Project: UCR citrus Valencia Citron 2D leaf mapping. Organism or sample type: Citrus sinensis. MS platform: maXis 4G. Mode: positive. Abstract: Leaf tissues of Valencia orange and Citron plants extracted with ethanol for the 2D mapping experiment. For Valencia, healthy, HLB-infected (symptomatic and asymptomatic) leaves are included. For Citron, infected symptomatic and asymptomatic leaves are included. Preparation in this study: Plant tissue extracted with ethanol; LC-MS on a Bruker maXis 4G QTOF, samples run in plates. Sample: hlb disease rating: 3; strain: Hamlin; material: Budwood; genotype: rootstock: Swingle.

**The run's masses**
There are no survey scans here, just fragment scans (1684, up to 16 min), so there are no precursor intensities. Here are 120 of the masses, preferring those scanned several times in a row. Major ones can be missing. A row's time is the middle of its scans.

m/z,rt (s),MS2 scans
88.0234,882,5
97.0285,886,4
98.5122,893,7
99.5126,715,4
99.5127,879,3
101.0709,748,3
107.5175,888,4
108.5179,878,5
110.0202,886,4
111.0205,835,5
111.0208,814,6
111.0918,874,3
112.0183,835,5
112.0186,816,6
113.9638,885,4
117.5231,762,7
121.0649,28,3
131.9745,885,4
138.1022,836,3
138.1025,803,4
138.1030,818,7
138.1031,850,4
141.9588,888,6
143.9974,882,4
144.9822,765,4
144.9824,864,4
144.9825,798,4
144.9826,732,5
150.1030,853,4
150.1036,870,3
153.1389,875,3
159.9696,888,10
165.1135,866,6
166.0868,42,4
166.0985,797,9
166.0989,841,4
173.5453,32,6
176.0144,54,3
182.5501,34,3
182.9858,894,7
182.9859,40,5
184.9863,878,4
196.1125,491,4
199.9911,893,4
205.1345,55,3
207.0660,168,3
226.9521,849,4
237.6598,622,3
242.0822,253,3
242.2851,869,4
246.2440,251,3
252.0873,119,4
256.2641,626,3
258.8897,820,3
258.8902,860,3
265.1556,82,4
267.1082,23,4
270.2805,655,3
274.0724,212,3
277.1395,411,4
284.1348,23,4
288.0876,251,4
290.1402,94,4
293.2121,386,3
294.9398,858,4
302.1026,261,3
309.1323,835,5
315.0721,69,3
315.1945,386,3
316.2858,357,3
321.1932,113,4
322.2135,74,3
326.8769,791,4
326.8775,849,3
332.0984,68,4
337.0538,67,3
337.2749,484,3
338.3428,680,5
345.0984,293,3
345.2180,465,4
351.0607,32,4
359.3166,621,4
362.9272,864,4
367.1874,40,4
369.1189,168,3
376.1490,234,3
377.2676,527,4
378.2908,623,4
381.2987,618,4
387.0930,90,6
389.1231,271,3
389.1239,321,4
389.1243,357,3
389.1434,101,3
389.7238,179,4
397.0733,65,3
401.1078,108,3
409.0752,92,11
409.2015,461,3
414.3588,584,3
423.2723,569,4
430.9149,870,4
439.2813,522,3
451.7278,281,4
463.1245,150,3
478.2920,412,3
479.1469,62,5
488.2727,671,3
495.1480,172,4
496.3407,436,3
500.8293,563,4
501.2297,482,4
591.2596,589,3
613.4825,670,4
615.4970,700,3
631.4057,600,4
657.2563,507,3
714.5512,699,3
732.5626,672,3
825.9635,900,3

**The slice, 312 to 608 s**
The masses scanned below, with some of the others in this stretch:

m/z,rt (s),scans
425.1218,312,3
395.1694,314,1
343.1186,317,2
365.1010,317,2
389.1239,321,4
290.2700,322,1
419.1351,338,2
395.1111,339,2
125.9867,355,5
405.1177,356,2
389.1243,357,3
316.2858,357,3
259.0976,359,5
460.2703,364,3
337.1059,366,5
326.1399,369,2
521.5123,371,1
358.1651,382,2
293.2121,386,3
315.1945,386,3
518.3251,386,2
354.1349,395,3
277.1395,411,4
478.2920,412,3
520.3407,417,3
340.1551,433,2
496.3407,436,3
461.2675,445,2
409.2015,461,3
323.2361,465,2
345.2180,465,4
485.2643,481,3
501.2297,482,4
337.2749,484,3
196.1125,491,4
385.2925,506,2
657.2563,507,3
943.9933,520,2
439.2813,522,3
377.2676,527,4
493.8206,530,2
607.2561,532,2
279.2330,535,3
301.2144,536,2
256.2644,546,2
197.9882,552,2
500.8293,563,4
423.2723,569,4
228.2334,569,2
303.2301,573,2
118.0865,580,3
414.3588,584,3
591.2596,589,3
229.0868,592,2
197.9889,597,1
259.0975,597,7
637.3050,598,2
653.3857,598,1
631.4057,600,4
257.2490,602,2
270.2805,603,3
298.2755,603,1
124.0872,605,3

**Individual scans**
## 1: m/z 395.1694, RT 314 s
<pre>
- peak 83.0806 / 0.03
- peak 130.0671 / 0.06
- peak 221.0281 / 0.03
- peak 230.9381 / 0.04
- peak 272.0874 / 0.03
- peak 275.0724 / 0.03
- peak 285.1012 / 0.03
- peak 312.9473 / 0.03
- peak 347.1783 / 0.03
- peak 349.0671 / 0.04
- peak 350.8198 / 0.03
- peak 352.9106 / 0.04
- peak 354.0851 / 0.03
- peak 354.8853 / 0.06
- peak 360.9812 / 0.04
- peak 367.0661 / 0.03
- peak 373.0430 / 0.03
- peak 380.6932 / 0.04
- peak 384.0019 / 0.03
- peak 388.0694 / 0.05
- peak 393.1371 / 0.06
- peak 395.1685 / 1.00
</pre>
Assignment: Ion formula probably C18H28NaO8+. This ion alone may not settle the call.

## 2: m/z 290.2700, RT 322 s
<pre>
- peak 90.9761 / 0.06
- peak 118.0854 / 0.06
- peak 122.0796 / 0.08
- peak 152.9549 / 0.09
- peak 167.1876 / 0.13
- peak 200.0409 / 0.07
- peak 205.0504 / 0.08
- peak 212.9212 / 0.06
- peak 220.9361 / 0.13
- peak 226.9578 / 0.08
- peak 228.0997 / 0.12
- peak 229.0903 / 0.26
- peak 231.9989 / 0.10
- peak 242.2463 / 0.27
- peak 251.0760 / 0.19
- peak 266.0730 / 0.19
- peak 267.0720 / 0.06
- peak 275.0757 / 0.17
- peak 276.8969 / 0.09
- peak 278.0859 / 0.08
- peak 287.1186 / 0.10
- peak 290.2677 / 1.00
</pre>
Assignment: Fragments with one fitting formula: 122.0796 C4H12NO3+, 118.0854 C5H12NO2+. No confident formula. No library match.

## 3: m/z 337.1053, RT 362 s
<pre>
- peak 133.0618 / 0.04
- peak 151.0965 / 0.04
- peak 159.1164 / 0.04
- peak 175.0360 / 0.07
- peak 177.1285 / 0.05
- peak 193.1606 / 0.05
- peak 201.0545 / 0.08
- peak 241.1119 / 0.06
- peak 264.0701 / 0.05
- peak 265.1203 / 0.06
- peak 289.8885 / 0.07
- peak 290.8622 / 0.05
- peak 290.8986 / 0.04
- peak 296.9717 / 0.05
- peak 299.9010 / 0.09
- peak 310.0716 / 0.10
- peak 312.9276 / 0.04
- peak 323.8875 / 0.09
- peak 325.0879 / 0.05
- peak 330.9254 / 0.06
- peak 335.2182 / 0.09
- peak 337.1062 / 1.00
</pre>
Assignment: Ion formula C18H18NaO5+; adduct and structure open. This ion alone may not settle the call.

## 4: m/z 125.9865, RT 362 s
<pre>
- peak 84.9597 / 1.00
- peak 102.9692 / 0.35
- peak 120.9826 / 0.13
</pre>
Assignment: Likely calcium adduct ion: CaC3H4NO2+.

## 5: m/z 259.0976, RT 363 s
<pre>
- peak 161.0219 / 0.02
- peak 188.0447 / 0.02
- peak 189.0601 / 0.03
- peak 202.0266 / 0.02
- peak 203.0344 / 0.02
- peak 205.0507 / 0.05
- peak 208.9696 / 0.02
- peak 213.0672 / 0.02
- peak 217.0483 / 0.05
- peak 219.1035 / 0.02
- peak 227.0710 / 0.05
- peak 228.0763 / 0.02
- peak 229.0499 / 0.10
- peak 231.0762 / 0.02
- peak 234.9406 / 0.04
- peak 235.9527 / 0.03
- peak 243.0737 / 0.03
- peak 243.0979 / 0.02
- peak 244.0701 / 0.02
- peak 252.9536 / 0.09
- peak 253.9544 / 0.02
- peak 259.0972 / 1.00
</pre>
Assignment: Precursor loses CH4O to 227.0710, C4H8 to 203.0344. Ion formula probably C15H15O4+.

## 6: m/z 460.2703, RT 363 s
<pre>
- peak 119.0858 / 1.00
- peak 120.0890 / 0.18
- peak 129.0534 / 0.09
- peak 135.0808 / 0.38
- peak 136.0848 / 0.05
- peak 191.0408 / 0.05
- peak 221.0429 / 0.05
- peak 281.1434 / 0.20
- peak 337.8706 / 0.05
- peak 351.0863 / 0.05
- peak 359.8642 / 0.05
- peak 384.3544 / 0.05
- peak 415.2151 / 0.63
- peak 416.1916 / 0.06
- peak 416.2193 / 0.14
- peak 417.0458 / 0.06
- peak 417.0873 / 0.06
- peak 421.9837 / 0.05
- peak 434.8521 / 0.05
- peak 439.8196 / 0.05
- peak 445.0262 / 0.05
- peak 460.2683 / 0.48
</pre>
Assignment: Precursor loses C2H7N to 415.2151. Fragments with one fitting formula: 119.0858 C9H11+. No confident formula. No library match.

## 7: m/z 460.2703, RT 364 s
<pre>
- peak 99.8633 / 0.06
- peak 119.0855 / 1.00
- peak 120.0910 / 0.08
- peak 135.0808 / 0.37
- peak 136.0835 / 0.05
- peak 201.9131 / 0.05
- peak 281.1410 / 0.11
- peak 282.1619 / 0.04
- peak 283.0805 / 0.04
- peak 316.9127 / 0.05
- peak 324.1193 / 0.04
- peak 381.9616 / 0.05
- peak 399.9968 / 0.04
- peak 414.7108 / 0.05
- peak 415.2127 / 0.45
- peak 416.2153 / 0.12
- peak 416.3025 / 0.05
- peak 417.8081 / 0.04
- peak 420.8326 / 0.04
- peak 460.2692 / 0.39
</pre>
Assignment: Precursor loses C2H7N to 415.2127. Fragments with one fitting formula: 119.0855 C9H11+. Formula candidates: C26H38NO6+ 0.28. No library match.

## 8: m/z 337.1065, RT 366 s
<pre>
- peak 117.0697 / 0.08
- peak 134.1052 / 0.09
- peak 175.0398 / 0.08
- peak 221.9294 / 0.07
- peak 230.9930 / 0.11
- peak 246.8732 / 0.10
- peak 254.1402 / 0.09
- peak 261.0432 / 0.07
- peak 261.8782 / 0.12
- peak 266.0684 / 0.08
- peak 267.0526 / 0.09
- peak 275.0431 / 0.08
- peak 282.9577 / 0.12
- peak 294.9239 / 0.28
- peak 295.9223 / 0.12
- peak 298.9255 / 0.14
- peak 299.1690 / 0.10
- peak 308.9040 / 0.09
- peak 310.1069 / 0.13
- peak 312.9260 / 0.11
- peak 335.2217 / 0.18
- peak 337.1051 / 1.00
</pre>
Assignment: Ion formula probably C18H18NaO5+. This ion alone may not settle the call. Some main peaks are unassigned, so the spectrum may be mixed.

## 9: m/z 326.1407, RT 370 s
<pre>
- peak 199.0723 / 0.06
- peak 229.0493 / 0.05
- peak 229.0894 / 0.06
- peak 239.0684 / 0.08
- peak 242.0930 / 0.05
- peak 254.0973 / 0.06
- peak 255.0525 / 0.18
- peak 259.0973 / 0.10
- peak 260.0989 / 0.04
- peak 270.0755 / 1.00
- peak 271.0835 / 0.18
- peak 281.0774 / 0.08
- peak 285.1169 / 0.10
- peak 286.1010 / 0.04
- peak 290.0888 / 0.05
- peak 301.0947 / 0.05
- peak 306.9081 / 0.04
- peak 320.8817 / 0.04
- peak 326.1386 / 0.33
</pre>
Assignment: Ion formula probably C19H20NO4+. A better scan would help confirm this.
Chance of each structure for C19H19NO4 [M+H]+:
  Junosine, CC(C)=CCc1c(O)cc2c(c1O)c(=O)c1cccc(O)c1n2C, p=0.10
  Glycocitrine-I, CC(C)=CCc1c(O)cc(O)c2c(=O)c3cccc(O)c3n(C)c12, p=0.06
  Buxifoliadine C, COc1cc2[nH]c3c(O)cccc3c(=O)c2c(O)c1CC=C(C)C, p=0.06
  other, p=0.78

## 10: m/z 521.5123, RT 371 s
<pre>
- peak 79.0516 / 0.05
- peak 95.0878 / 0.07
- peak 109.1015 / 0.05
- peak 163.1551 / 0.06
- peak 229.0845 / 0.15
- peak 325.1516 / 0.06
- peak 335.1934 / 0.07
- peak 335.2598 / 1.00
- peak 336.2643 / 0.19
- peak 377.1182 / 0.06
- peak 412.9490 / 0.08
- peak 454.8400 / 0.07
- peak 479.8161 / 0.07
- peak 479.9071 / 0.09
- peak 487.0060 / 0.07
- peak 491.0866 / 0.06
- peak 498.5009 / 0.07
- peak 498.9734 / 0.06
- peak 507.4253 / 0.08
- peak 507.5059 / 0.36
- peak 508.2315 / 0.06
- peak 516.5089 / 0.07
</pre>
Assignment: Fragments with one fitting formula: 163.1551 C6H19N4O+, 109.1015 C8H13+. No confident formula. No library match.

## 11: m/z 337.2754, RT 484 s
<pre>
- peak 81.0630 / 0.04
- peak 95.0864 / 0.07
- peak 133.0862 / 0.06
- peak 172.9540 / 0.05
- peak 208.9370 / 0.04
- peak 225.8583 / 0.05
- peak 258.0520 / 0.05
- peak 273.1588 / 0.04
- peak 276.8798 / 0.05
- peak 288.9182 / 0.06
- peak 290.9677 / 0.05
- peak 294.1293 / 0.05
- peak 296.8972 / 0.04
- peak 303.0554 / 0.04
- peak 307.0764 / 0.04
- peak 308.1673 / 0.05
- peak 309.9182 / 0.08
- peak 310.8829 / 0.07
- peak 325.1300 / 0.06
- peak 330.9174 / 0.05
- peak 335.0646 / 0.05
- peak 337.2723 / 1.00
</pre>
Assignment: Ion formula probably C21H37O3+. May be an in-source fragment.

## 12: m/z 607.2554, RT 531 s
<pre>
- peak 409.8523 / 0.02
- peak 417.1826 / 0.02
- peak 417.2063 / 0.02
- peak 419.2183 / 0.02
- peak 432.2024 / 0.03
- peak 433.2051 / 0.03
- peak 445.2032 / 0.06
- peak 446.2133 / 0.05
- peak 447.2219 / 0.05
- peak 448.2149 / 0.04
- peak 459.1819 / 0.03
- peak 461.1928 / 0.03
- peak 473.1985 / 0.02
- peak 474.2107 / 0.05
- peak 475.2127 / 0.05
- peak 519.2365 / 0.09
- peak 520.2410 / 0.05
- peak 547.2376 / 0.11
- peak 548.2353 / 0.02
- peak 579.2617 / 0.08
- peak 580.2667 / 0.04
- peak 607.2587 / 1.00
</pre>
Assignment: Precursor loses CO to 579.2617, C2H4O2 to 547.2376, C5H8O4 to 475.2127, C6H10O5 to 445.2032. Fragments: 547.2376 C33H31N4O4+, 519.2365 C32H31N4O3+. Ion formula probably C35H35N4O6+.

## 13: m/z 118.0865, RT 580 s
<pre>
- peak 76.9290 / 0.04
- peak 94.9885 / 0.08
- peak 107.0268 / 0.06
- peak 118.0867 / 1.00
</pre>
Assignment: Ion formula probably C5H12NO2+.

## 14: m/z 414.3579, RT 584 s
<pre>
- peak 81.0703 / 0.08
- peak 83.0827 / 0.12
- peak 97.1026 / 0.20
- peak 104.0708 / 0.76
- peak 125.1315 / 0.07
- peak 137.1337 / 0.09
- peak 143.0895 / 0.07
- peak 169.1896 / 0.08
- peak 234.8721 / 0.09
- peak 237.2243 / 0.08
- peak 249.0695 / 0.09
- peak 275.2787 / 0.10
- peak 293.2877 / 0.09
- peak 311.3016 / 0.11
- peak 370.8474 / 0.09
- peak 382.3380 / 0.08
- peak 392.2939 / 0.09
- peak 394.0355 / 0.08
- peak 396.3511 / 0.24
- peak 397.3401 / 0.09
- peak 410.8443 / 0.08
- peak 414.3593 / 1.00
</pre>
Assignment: Ion formula C24H48NO4+; adduct and structure open.

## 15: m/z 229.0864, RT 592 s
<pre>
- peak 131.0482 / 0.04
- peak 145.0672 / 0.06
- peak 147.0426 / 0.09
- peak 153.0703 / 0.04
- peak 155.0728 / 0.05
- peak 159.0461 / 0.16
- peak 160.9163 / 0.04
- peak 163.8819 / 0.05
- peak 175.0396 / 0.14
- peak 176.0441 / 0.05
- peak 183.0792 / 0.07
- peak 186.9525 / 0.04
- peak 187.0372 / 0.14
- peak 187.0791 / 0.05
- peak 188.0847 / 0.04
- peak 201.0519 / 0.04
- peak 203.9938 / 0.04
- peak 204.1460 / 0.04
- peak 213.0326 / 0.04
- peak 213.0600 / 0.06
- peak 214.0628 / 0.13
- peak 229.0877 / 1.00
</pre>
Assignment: Fragment formulas: 187.0372 C11H7O3+, 175.0396 C10H7O3+. C14H13O3+; most likely C14H12O3 as [M+H]+. No structure assigned.

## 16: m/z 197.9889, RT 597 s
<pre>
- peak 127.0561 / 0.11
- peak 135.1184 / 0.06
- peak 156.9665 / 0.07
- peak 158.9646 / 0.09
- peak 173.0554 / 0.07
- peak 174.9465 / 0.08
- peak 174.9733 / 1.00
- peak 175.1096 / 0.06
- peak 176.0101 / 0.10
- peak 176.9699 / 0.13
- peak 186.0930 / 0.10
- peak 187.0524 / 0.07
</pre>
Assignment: Reads as inorganic or metal-containing ion.

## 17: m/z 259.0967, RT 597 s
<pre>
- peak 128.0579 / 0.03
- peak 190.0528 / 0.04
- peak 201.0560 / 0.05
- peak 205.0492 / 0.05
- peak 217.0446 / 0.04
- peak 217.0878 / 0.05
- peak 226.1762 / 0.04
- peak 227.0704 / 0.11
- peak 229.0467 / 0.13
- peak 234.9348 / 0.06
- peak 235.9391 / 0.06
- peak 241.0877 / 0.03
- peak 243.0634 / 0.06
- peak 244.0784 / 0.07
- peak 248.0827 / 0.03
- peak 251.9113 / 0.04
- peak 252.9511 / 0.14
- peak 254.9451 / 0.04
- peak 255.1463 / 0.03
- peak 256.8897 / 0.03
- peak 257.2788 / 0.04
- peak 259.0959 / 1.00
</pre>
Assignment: Precursor loses CH4O to 227.0704. Ion formula probably C15H15O4+.

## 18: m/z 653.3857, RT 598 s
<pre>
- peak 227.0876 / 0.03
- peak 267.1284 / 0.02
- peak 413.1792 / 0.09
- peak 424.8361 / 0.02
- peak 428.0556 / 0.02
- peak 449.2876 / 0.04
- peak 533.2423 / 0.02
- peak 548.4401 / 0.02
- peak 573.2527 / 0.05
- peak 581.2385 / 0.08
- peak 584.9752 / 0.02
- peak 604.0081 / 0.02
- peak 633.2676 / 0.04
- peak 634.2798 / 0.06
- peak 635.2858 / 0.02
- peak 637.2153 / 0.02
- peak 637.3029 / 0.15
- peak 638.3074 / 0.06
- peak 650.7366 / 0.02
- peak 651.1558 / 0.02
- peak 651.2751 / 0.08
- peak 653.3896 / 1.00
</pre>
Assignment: Ion formula probably C33H58NaO11+. A better scan would help confirm this.

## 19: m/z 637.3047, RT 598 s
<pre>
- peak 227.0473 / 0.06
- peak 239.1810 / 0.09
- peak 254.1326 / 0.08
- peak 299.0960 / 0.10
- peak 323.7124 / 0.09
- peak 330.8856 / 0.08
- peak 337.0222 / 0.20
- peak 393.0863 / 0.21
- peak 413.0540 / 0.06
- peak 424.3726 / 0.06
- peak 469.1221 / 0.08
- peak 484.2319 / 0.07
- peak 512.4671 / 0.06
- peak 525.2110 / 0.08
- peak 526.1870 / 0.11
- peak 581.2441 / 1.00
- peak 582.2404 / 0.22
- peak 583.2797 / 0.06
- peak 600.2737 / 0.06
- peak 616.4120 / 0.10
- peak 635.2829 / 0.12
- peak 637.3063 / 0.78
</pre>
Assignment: Precursor loses C4H8 to 581.2441. Ion formula probably C23H46N6NaO13+. A better scan would help confirm this.

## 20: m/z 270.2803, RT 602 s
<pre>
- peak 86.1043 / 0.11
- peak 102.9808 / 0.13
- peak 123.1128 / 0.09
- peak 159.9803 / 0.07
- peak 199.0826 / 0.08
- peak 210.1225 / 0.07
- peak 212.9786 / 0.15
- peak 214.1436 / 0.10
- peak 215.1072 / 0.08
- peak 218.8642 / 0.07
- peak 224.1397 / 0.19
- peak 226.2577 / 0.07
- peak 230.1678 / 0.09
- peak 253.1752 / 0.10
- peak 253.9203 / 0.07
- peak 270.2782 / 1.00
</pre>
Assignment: Ion formula probably C17H36NO+. A better scan would help confirm this.

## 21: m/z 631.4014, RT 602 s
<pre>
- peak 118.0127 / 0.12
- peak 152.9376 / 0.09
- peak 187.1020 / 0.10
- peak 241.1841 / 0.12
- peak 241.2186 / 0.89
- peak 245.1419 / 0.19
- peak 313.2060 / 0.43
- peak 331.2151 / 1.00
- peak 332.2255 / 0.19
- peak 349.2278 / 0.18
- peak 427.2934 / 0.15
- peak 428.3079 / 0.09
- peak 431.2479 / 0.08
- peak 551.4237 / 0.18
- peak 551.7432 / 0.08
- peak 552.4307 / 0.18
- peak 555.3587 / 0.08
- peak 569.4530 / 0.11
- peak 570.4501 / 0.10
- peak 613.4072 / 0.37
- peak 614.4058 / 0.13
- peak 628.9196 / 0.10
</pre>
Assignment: Ion formula probably C33H59O11+. This ion alone may not settle the call. Some main peaks are unassigned, so the spectrum may be mixed.

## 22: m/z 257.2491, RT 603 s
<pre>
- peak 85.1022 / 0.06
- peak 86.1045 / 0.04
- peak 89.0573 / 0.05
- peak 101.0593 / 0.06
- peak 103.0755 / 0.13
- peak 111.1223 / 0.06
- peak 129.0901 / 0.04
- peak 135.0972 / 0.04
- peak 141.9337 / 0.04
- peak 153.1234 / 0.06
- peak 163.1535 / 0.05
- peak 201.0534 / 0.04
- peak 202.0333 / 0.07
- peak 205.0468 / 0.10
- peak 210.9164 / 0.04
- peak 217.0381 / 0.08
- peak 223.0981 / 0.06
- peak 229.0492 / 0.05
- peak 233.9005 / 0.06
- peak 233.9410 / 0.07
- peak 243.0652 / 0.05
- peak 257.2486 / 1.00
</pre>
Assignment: Ion formula probably C16H33O2+. A better scan would help confirm this.

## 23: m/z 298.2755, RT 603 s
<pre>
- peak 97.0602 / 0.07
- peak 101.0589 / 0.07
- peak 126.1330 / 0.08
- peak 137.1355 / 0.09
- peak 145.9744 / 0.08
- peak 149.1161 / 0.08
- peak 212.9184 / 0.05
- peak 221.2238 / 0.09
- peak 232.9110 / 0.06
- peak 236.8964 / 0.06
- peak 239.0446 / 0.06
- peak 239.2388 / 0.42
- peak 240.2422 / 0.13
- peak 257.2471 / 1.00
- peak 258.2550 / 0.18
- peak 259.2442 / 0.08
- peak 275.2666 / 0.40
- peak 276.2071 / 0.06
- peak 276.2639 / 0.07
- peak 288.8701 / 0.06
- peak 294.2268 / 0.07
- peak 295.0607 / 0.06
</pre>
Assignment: Ion formula probably C18H36NO2+.

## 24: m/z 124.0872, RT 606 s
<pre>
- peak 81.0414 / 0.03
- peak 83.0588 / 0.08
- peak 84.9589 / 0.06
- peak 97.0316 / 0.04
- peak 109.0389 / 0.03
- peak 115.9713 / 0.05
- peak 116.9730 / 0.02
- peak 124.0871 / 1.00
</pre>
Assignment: Ion formula probably C6H10N3+.

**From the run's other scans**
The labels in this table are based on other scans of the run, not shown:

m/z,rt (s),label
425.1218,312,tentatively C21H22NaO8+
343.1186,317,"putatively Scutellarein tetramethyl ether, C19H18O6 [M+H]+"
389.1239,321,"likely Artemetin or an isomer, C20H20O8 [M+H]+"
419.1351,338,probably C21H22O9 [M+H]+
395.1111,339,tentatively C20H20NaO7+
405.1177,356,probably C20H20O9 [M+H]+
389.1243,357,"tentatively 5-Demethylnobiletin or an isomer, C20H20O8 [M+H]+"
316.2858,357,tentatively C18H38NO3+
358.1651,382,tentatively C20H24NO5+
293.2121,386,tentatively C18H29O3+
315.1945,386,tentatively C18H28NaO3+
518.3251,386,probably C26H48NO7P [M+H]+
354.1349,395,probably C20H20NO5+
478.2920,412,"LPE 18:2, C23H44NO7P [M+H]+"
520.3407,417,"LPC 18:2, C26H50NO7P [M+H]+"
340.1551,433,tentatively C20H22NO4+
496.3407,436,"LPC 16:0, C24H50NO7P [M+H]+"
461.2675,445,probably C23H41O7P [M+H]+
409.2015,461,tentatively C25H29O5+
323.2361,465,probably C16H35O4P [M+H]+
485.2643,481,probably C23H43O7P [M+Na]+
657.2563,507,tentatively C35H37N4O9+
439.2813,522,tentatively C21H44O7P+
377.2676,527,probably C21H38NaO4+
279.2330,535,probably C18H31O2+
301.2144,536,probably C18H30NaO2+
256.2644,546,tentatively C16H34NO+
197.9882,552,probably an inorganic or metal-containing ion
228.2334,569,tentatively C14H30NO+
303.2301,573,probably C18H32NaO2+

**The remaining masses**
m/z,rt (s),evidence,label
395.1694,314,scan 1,tentatively C18H28NaO8+
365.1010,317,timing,probably [M+Na]+ of the molecule that gives 343.1186 (putatively Scutellarein tetramethyl ether)
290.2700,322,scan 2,unlabelled
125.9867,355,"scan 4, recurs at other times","probably a calcium adduct ion (perhaps background, or a peak's tail)"
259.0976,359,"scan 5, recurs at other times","tentatively C15H15O4+ (perhaps background, or a peak's tail)"
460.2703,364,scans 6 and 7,unlabelled
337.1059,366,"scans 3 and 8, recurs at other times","probably C18H18NaO5+ (perhaps background, or a peak's tail)"
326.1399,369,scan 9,tentatively C19H20NO4+
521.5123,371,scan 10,unlabelled
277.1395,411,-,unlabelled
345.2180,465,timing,probably [M+Na]+ of the molecule that gives 323.2361 (C16H35O4P)
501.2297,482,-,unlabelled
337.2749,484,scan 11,tentatively C21H37O3+
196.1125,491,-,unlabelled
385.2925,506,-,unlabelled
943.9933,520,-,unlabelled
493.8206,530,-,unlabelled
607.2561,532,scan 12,tentatively C35H35N4O6+
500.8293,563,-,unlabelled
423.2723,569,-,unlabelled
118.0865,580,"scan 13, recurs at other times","tentatively C5H12NO2+ (perhaps background, or a peak's tail)"
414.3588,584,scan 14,probably C24H48NO4+
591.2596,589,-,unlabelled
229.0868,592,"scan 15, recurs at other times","probably C14H12O3 [M+H]+ (perhaps background, or a peak's tail)"
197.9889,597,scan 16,probably an inorganic or metal-containing ion
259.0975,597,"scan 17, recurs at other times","tentatively C15H15O4+ (perhaps background, or a peak's tail)"
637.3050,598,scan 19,tentatively C23H46N6NaO13+
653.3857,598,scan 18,tentatively C33H58NaO11+
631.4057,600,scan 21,tentatively C33H59O11+ (the spectrum may be mixed)
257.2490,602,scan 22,tentatively C16H33O2+
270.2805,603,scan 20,tentatively C17H36NO+
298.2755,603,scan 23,tentatively C18H36NO2+
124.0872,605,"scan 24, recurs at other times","tentatively C6H10N3+ (perhaps background, or a peak's tail)"

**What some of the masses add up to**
- At 317 s, 2 masses probably come from one molecule, putatively Scutellarein tetramethyl ether (C19H18O6): 343.1186 [M+H]+ and 365.1010 [M+Na]+.
- At 465 s, 2 masses probably come from one molecule, C16H35O4P: 323.2361 [M+H]+ and 345.2180 [M+Na]+.